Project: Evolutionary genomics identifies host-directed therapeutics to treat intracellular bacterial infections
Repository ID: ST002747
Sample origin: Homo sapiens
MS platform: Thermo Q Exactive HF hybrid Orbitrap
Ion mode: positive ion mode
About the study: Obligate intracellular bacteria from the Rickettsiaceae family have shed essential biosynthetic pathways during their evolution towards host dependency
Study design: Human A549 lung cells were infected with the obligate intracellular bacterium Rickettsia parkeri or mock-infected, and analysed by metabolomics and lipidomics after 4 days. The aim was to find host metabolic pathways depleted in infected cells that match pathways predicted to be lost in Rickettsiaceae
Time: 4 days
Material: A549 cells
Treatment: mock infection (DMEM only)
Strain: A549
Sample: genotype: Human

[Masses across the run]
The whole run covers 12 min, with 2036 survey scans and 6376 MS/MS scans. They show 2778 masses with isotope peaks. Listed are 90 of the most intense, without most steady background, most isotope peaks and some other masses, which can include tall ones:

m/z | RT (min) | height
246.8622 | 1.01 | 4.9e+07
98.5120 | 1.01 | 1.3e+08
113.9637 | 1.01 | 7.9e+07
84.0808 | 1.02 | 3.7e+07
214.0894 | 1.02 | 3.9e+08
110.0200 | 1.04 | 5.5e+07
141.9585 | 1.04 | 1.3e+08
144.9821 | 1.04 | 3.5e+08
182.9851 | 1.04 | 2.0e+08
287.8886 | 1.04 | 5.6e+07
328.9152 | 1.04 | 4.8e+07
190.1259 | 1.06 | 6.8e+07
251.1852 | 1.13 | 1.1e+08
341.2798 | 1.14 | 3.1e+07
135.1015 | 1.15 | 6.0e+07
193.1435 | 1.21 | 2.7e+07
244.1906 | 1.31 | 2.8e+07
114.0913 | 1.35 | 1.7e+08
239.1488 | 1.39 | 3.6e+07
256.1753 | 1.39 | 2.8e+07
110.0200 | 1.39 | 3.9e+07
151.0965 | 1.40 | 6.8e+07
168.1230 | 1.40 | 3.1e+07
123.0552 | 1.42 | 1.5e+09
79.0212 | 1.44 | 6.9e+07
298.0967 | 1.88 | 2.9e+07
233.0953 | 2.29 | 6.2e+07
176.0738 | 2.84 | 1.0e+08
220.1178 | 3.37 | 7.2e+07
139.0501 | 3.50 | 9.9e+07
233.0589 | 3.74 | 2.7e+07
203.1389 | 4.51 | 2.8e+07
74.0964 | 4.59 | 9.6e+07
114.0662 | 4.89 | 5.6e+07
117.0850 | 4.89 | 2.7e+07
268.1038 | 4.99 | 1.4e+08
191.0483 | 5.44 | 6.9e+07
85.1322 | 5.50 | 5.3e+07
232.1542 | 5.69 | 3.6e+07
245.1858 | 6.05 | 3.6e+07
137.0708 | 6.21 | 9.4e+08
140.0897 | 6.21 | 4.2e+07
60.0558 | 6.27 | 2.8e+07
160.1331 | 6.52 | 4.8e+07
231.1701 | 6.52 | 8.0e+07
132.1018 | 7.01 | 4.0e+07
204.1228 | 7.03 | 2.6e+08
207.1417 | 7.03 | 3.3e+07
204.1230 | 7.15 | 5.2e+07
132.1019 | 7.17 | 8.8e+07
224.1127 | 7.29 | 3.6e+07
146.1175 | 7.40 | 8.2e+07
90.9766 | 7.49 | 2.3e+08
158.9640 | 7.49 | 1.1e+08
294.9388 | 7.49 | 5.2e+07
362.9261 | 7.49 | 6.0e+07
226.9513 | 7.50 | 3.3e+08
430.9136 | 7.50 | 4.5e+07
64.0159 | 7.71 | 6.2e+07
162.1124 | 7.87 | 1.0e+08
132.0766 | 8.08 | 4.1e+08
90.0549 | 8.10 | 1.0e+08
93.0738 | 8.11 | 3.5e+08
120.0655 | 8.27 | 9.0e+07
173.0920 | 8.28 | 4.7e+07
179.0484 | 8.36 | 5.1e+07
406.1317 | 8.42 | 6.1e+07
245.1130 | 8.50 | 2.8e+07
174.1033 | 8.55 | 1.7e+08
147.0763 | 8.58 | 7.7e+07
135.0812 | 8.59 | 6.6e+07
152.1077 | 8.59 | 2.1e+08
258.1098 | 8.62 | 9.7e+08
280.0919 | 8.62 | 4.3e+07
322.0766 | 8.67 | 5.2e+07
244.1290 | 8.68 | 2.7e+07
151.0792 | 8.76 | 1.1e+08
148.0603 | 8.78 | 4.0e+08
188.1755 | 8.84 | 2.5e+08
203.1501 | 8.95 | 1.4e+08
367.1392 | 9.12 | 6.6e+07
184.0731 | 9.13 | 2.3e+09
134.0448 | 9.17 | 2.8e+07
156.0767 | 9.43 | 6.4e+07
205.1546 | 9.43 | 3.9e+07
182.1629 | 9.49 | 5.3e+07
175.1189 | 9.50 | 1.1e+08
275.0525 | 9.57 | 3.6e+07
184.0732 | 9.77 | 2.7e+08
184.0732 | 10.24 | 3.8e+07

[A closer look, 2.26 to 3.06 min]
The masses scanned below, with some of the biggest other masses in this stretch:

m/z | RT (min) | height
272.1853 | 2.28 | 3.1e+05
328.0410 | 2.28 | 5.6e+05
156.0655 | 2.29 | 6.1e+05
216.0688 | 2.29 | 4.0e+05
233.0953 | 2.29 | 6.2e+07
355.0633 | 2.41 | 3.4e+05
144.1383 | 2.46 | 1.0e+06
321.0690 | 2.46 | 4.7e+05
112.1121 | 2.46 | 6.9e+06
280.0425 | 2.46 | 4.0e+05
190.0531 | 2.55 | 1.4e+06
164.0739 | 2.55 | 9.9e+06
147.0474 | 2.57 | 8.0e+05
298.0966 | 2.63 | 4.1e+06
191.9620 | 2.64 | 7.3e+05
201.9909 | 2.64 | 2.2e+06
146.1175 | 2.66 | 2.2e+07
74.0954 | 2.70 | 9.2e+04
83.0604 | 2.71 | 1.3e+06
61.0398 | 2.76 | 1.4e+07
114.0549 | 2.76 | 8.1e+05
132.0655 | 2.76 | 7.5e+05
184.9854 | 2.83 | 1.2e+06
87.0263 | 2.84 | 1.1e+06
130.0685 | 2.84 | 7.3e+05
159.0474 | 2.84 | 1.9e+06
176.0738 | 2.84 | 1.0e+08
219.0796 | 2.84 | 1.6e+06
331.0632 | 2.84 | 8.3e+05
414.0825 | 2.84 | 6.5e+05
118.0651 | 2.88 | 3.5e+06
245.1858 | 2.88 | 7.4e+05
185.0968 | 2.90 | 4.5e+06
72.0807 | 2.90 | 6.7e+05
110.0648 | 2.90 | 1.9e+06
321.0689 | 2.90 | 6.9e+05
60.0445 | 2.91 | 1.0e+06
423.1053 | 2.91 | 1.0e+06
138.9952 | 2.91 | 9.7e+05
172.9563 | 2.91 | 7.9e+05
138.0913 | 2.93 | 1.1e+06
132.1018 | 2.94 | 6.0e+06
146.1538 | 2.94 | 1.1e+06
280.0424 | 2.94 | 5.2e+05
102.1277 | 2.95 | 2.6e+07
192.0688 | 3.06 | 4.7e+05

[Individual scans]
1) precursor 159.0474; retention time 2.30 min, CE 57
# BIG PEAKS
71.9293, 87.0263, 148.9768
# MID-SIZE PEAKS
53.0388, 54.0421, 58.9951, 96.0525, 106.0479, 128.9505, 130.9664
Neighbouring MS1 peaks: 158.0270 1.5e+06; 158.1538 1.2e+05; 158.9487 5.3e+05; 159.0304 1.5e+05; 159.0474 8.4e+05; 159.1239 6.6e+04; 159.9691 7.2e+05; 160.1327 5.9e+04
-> The ion is C7H11O2S+. This scan alone may not settle the call. Some main peaks are unassigned, so the spectrum may be mixed.

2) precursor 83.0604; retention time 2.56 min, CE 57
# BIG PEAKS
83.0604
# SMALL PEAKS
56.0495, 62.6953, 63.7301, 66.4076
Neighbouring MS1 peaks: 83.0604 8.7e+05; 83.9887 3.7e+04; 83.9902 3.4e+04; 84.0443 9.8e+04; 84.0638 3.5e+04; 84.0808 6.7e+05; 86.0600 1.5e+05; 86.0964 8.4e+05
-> The ion is C4H7N2+. This scan alone may not settle the call.

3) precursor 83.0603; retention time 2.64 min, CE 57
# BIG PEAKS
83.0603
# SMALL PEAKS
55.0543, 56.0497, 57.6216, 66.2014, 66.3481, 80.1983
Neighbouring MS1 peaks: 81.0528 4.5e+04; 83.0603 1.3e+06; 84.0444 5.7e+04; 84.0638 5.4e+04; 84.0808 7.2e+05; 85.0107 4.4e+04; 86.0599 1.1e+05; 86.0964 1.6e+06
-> Ion C4H7N2+, likely [M+H]+ of C4H6N2; structure open.

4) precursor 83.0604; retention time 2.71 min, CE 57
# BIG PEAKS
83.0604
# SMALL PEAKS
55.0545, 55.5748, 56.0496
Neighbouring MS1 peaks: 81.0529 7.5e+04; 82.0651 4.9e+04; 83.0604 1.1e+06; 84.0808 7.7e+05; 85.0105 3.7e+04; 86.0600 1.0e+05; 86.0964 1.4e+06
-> Ion C4H7N2+, likely [M+H]+ of C4H6N2; structure open.
Fragment ions:
  83.0604: C4H7N2+ precursor
  56.0496: C3H6N+ (HCN lost)
Possible structures for C4H6N2 [M+H]+ (probability):
  Fomepizole, Cc1cn[nH]c1: 35%
  4-methylimidazole, Cc1cnc[nH]1: 5%
  N-methylpyrazole, Cn1cccn1: 4%
  5-methyl-1H-pyrazole, Cc1ccn[nH]1: 3%
  1-Methylimidazole, Cn1ccnc1: 3%
  none of these: 50%

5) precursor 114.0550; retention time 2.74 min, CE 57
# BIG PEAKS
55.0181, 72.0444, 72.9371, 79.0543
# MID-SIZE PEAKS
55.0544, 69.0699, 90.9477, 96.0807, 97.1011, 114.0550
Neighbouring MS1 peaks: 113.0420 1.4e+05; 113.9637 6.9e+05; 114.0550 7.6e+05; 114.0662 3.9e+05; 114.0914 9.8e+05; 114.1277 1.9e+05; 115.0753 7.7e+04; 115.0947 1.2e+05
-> The ion is C5H8NO2+. The spectrum may be mixed.

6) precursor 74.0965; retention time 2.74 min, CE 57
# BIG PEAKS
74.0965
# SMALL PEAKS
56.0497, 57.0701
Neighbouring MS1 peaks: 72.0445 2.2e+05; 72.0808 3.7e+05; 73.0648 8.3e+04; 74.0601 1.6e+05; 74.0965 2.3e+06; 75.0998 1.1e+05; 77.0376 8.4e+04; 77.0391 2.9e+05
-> The ion is C4H12N+. Class: Organonitrogen compounds.
Fragment ions:
  74.0965: C4H12N+ precursor
  57.0701: C4H9+ (NH3 lost)

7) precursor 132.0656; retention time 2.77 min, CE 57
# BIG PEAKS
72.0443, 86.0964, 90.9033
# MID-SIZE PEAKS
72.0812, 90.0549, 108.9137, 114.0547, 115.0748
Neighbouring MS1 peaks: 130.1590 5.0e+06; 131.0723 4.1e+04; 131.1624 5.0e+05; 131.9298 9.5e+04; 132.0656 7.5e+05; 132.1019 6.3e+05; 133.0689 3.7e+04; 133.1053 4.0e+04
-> Ion C5H10NO3+, likely [M+H]+ of C5H9NO3; structure open. Some main peaks are unassigned, so the spectrum may be mixed. The spectrum may be mixed.

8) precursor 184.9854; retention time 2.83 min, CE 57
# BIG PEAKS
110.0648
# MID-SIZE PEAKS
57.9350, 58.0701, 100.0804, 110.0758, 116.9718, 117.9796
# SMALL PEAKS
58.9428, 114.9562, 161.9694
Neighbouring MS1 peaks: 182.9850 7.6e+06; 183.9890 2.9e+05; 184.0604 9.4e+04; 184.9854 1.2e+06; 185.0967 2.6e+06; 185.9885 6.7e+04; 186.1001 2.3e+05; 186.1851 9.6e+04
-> Likely inorganic or metal-containing ion. This scan alone may not settle the call. The spectrum may be mixed.

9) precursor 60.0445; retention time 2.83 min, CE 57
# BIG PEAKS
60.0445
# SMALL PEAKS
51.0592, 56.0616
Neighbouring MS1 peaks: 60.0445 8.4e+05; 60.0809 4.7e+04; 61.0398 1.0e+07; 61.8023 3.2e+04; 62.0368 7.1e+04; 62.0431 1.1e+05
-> The ion is C2H6NO+. Possibly formed in the source.

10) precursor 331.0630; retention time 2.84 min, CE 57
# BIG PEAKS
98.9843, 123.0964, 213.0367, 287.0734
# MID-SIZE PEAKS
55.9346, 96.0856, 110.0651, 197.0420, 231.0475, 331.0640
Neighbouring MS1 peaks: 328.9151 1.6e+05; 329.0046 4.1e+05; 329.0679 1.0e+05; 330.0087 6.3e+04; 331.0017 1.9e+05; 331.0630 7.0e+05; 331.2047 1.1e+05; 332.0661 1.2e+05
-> Tentative composition C11H16NaO10+.
Fragment ions:
  331.0640: C11H16NaO10+ precursor
  287.0734: C10H16NaO8+ (CO2 lost)
  231.0475: C7H12NaO7+
  213.0367: C7H10NaO6+
  197.0420: C7H10NaO5+

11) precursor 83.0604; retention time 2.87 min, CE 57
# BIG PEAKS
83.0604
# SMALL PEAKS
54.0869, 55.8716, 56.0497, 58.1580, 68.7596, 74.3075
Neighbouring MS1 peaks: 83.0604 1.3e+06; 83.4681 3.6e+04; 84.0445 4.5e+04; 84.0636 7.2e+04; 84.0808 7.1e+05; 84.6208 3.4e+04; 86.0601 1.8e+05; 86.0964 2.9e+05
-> The ion is C4H7N2+. This scan alone may not settle the call.

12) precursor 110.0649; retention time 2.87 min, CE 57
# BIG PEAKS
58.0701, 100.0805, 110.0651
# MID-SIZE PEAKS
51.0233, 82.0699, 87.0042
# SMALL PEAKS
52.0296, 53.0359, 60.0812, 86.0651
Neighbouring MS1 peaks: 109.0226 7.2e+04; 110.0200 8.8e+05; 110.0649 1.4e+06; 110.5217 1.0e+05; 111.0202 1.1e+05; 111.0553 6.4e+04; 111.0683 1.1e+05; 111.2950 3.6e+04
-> Losses from the precursor: CO to 82.0699.

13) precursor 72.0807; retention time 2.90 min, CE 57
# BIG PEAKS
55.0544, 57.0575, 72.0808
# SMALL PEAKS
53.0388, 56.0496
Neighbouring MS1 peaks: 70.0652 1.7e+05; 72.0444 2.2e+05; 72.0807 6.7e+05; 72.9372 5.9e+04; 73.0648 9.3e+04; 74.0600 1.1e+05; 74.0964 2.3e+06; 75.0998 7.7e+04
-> Ion C4H10N+, likely [M+H]+ of C4H9N; structure open.
Fragment ions:
  72.0808: C4H10N+ precursor
  56.0496: C3H6N+ (CH4 lost)
  55.0544: C4H7+ (NH3 lost)
Possible structures (probability):
  Pyrrolidine, C1CCNC1 as [M+H]+: 12%
  1-amino-2-methylpropan-2-ol, CC(C)(O)CN as [M+H-H2O]+: 5%
  none of these: 83%

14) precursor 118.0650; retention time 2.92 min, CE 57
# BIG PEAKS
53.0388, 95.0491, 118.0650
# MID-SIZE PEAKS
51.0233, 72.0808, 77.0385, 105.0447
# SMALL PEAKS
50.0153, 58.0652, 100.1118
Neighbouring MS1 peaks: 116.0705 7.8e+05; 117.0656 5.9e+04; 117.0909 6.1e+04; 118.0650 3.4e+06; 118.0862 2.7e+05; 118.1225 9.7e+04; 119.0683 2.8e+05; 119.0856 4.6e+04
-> The ion is C8H8N+.

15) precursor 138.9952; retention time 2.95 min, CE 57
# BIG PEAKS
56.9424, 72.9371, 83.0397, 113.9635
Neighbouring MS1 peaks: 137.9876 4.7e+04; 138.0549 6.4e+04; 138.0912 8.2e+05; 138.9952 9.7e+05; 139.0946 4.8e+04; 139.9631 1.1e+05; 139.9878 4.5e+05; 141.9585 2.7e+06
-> Likely inorganic or metal-containing ion.

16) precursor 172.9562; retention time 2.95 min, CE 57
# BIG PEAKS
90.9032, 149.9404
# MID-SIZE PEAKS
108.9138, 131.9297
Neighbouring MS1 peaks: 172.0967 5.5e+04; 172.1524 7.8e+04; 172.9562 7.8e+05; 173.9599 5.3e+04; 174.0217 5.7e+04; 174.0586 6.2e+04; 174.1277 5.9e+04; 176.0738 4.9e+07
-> Likely inorganic or metal-containing ion.

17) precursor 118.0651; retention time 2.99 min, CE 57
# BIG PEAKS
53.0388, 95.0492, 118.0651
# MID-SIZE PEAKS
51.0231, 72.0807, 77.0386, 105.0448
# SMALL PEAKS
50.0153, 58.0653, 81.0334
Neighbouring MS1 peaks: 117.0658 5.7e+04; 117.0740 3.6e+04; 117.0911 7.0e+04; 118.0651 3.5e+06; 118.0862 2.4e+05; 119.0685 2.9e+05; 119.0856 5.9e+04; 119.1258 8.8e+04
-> The ion is C8H8N+.

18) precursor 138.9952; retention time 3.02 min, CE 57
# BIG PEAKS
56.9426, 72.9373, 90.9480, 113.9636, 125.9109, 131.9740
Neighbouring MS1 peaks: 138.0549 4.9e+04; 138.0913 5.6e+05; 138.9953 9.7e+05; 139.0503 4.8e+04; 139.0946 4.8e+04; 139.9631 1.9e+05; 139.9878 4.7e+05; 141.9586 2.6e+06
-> Likely inorganic or metal-containing ion.

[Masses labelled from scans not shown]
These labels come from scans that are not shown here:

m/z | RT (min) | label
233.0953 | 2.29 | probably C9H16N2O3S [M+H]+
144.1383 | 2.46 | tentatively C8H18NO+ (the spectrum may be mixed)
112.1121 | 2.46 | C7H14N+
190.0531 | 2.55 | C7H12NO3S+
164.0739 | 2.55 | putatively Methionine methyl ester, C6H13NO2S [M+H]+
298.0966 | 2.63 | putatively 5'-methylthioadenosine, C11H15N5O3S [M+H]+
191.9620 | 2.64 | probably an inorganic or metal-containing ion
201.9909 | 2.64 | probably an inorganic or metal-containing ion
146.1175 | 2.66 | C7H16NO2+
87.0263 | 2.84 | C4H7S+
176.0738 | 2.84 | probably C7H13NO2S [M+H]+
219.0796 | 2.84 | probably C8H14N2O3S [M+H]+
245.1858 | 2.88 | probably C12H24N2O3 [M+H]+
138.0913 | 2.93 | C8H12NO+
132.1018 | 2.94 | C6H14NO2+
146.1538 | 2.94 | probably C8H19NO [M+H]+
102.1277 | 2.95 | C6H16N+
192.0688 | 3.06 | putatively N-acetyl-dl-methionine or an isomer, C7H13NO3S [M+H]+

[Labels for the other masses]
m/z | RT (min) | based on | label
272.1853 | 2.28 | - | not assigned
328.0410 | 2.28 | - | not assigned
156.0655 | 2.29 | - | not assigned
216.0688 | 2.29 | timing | probably [M+H-NH3]+ of the molecule that gives 233.0953 (C9H16N2O3S)
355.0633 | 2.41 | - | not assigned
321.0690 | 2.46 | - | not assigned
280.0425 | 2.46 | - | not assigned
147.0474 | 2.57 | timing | probably [M+H-NH3]+ of the molecule that gives 164.0739 (putatively Methionine methyl ester)
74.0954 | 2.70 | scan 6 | C4H12N+
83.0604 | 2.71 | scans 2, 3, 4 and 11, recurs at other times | probably C4H6N2 [M+H]+ (perhaps background, or a peak's tail)
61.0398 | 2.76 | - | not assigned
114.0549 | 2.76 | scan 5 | probably C5H8NO2+ (the spectrum may be mixed)
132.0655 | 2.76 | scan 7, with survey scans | probably an isotope peak of 130.0685, and not the ion that its scan alone suggests
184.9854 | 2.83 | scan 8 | probably an inorganic or metal-containing ion
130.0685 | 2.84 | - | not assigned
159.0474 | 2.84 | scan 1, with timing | probably [M+H-NH3]+ of the molecule that gives 176.0738 (C7H13NO2S)
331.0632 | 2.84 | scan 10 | tentatively C11H16NaO10+
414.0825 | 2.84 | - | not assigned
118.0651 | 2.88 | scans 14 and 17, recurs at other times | probably C8H8N+ (perhaps background, or a peak's tail)
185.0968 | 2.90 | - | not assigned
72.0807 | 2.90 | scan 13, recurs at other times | probably C4H9N [M+H]+ (perhaps background, or a peak's tail)
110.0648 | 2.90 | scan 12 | not assigned
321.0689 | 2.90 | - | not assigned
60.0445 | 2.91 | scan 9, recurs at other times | probably C2H6NO+ (perhaps background, or a peak's tail)
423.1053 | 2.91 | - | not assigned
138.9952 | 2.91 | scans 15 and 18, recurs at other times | probably an inorganic or metal-containing ion (perhaps background, or a peak's tail)
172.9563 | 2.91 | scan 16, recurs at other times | probably an inorganic or metal-containing ion (perhaps background, or a peak's tail)
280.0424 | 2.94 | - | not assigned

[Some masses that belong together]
- At 2.29 min, 2 masses probably come from one molecule, C9H16N2O3S: 233.0953 [M+H]+ and 216.0688 [M+H-NH3]+.
- At 2.55 min, 2 masses probably come from one molecule, putatively Methionine methyl ester (C6H13NO2S): 164.0739 [M+H]+ and 147.0474 [M+H-NH3]+.
- At 2.84 min, 2 masses probably come from one molecule, C7H13NO2S: 176.0738 [M+H]+ and 159.0474 [M+H-NH3]+.